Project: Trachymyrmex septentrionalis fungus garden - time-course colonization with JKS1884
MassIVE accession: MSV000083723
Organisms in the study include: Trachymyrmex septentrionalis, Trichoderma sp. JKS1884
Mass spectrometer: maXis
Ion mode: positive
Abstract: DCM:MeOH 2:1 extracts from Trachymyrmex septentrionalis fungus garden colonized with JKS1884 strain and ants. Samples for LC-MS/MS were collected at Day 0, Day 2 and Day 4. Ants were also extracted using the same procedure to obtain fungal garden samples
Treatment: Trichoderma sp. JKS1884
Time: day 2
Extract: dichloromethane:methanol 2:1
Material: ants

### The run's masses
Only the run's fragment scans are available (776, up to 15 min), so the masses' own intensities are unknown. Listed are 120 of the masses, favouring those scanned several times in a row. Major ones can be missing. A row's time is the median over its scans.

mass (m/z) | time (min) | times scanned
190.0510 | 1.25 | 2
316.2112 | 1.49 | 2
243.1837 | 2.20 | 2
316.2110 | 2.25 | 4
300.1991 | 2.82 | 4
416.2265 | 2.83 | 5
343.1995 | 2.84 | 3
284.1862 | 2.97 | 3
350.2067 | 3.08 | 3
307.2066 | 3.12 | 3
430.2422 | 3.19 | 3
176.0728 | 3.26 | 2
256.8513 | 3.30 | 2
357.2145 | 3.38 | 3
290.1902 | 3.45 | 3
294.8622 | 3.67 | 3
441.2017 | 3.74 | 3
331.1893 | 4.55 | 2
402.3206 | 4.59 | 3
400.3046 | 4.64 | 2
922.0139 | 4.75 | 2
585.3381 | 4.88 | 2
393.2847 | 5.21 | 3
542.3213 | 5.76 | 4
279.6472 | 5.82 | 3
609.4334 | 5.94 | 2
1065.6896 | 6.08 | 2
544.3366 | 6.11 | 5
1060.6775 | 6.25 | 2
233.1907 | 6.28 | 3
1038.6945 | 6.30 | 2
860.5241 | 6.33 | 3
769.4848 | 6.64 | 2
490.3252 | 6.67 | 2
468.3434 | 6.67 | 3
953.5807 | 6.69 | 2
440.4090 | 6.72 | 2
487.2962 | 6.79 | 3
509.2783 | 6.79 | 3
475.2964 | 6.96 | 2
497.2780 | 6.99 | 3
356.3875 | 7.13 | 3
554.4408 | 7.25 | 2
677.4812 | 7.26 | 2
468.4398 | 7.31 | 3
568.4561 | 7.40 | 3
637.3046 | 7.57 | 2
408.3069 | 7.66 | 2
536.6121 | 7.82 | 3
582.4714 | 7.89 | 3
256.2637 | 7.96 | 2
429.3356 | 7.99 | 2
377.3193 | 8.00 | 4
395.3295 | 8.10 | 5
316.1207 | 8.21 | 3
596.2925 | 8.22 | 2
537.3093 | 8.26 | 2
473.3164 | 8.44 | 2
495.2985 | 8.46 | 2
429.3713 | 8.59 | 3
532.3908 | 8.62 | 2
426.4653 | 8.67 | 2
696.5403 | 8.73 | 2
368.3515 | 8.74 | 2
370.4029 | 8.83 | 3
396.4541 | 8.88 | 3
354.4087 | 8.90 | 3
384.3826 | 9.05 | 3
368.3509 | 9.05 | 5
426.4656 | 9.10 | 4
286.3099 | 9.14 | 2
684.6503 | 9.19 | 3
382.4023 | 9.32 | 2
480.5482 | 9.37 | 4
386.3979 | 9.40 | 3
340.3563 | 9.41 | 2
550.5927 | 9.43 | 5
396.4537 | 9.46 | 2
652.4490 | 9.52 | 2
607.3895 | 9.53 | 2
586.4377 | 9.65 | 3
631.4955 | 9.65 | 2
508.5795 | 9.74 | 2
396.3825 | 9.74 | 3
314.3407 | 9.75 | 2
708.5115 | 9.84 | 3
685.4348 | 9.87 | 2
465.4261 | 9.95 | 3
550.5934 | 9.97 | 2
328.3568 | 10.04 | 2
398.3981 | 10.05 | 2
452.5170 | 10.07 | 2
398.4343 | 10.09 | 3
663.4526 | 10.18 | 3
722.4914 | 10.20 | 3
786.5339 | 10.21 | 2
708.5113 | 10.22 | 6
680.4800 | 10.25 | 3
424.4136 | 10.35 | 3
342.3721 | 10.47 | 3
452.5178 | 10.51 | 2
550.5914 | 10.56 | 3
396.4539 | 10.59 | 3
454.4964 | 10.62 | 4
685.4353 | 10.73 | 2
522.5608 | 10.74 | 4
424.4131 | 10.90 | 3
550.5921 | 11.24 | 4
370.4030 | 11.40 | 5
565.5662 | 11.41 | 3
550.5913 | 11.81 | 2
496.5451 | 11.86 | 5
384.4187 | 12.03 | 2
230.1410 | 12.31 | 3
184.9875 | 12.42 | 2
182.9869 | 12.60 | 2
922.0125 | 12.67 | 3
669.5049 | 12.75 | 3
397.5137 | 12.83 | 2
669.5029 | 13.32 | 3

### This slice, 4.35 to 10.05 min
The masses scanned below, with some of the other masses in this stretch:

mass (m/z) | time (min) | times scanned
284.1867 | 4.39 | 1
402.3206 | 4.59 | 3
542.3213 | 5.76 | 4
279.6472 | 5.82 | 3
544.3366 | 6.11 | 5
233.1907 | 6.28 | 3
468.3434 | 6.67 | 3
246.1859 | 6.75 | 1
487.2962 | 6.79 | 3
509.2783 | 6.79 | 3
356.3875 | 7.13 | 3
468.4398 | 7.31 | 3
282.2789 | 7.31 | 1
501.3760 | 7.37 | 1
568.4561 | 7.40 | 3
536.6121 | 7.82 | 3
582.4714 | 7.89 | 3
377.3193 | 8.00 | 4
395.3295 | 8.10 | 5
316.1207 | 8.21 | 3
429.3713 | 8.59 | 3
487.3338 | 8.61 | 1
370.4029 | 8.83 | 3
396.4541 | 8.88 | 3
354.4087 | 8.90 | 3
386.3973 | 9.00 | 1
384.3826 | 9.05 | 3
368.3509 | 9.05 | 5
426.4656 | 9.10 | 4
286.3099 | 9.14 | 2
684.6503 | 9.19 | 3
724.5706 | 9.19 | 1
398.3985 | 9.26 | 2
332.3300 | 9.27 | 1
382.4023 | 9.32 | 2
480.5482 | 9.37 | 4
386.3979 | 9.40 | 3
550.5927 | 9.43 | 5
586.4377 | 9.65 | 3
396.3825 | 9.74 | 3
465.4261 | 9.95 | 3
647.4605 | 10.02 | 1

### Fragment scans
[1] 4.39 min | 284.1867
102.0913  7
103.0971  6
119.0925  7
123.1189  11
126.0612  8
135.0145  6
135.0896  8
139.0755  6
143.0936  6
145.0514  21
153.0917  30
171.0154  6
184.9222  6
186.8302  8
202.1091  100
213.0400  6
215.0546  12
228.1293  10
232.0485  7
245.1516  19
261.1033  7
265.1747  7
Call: Formula candidates: C15H26NO4+ 0.21.

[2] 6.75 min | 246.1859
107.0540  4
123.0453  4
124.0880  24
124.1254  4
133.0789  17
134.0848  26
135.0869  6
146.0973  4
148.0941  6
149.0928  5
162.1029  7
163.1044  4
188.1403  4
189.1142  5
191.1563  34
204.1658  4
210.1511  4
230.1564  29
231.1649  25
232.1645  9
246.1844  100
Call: By mass alone: 146.0973 C10H12N+.

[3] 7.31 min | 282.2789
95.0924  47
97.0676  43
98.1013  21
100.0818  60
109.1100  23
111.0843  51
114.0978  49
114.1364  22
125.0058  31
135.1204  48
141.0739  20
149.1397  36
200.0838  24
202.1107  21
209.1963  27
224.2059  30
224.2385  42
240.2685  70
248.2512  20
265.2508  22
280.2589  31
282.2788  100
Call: Ion formula probably C18H36NO+. Some main peaks are unassigned, so the spectrum may be mixed.

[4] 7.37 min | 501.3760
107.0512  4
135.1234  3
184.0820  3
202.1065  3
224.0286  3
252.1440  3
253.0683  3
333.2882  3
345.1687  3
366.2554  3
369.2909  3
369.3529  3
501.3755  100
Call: Ion formula probably C26H54NaO7+. Another ion of the same compound would help confirm this.

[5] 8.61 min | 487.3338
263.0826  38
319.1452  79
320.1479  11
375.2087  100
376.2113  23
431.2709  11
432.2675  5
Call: C30H48O3P+; most likely C30H47O3P as [M+H]+. No structure assigned. This scan alone may not settle the call. Confidence 0.74.
Ranked candidates for C30H47O3P [M+H]+: 0.10 CCP(=O)(Oc1ccc(C(C)(C)C)cc1C(C)(C)C)Oc1ccc(C(C)(C)C)cc1C(C)(C)C (in silico); 0.04 bis(2,4-ditert-butylphenyl) ethyl phosphite, CCOP(Oc1ccc(C(C)(C)C)cc1C(C)(C)C)Oc1ccc(C(C)(C)C)cc1C(C)(C)C; 0.03 bis(2,4-ditert-butyl-6-methylphenyl) hydrogen phosphite, Cc1cc(C(C)(C)C)cc(C(C)(C)C)c1OP(O)Oc1c(C)cc(C(C)(C)C)cc1C(C)(C)C; 0.83 not listed

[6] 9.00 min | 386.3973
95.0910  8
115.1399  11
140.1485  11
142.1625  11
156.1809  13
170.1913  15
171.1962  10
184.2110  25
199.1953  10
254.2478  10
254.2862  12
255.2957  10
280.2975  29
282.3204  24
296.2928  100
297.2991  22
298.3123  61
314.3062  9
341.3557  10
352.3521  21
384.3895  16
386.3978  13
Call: Peaks explained: 314.3062 C19H40NO2+, 298.3123 C19H40NO+, 254.2862 C17H36N+, 170.1913 C11H24N+. Ion formula probably C24H52NO2+. Some main peaks are unassigned, so the spectrum may be mixed.

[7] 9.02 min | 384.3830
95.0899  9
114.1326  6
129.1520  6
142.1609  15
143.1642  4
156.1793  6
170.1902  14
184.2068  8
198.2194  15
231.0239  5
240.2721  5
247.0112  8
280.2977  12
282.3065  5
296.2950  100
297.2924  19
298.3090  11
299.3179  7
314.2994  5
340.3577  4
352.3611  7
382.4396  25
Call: Ion formula probably C24H50NO2+. This scan alone may not settle the call. Confidence 0.89.

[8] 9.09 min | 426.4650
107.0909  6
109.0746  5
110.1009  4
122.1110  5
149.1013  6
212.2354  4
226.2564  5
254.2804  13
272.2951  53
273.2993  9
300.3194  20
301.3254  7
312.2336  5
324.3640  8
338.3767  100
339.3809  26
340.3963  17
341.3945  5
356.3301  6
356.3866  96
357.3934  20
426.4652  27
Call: Ion formula probably C28H60NO+. This scan alone may not settle the call.

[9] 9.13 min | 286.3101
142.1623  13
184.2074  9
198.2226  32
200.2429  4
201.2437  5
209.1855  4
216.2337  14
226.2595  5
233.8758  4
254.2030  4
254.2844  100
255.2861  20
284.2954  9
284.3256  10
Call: C18H40NO+; most likely C18H39NO as [M+H]+. No structure assigned. This scan alone may not settle the call. Confidence 0.91.

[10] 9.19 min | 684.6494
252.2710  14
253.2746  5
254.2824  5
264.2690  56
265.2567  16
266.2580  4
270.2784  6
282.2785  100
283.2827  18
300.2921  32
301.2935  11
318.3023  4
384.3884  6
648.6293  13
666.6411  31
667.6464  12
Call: Precursor loses H2O to 666.6411. Ion formula probably C42H86NO5+. This scan alone may not settle the call. Confidence 0.88.

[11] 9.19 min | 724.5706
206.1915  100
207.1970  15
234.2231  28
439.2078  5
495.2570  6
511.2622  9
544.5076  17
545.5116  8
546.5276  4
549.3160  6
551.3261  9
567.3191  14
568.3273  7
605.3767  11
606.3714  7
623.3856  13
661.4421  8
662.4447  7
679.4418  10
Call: Fragments: 546.5276 C36H68NO2+, 234.2231 C16H28N+, 206.1915 C14H24N+. Tentatively the lipid HexCer 36:3;O2 (C42H77NO8, [M+H]+). Confidence 0.64.

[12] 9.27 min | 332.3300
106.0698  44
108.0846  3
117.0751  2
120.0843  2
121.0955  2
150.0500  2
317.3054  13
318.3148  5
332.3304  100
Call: The ion is C23H42N+. This scan alone may not settle the call.

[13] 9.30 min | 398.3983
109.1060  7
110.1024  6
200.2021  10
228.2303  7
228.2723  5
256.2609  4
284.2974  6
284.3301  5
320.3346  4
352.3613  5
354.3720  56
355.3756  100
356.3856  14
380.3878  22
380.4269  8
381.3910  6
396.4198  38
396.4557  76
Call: Ion formula probably C25H52NO2+. This scan alone may not settle the call. Some main peaks are unassigned, so the spectrum may be mixed.

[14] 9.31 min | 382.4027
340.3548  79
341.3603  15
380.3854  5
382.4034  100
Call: Ion formula probably C25H52NO+. This scan alone may not settle the call.

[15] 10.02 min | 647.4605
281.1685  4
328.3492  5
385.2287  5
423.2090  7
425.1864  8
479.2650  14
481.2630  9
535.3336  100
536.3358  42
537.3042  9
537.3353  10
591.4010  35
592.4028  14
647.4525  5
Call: Precursor loses C4H8 to 591.4010. Fragments: 591.4010 C38H56O3P+, 535.3336 C34H48O3P+, 423.2090 C26H32O3P+. [M+H]+ of C42H63O3P; a weak lead is Irgafos 168, CC(C)(C)c1ccc(OP(Oc2ccc(C(C)(C)C)cc2C(C)(C)C)Oc2ccc(C(C)(C)C)cc2C(C)(C)C)c(C(C)(C)C)c1 or something close to it. Confidence 0.62.
Ranked candidates for C42H63O3P [M+H]+: 0.37 Irgafos 168, CC(C)(C)c1ccc(OP(Oc2ccc(C(C)(C)C)cc2C(C)(C)C)Oc2ccc(C(C)(C)C)cc2C(C)(C)C)c(C(C)(C)C)c1; 0.06 tris(3,5-ditert-butylphenyl) phosphite, CC(C)(C)c1cc(OP(Oc2cc(C(C)(C)C)cc(C(C)(C)C)c2)Oc2cc(C(C)(C)C)cc(C(C)(C)C)c2)cc(C(C)(C)C)c1; 0.57 not listed

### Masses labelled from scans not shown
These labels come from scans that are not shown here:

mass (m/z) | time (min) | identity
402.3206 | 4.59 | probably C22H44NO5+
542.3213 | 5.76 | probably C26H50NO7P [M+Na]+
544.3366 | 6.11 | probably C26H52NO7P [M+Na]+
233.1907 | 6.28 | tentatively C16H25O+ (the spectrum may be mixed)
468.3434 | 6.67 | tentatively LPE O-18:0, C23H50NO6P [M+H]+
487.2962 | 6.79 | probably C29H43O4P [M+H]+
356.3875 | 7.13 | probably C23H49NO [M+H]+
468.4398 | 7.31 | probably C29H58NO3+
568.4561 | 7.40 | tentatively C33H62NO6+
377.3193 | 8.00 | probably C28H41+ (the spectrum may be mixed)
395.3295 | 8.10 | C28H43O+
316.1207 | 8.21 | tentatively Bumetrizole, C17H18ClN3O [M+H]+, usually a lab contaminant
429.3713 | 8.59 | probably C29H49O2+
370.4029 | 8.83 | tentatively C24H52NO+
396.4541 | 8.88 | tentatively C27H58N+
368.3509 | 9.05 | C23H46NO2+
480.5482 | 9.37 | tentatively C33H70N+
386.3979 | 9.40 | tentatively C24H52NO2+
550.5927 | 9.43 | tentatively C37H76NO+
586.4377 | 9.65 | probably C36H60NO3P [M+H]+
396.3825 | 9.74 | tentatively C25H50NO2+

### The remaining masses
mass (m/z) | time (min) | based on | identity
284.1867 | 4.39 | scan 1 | no label
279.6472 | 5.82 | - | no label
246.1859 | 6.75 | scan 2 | no label
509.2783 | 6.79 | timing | probably [M+Na]+ of the molecule that gives 487.2962 (C29H43O4P)
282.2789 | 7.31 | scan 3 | tentatively C18H36NO+ (the spectrum may be mixed)
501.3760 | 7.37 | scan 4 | tentatively C26H54NaO7+
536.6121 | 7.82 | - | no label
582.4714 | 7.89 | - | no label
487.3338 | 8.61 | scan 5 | probably C30H47O3P [M+H]+
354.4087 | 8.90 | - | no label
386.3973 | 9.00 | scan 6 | tentatively C24H52NO2+ (the spectrum may be mixed)
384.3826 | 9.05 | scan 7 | tentatively C24H50NO2+
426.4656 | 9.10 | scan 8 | tentatively C28H60NO+
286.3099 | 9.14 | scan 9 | probably C18H39NO [M+H]+
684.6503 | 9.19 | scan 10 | tentatively C42H86NO5+
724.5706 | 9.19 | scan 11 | tentatively HexCer 36:3;O2, C42H77NO8 [M+H]+
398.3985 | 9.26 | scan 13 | tentatively C25H52NO2+ (the spectrum may be mixed)
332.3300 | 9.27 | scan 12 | probably C23H42N+
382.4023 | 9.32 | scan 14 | tentatively C25H52NO+
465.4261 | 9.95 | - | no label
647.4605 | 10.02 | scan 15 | tentatively Irgafos 168 or an isomer, C42H63O3P [M+H]+, usually a lab contaminant

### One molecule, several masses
- At 6.79 min, 2 masses probably come from one molecule, C29H43O4P: 487.2962 [M+H]+ and 509.2783 [M+Na]+.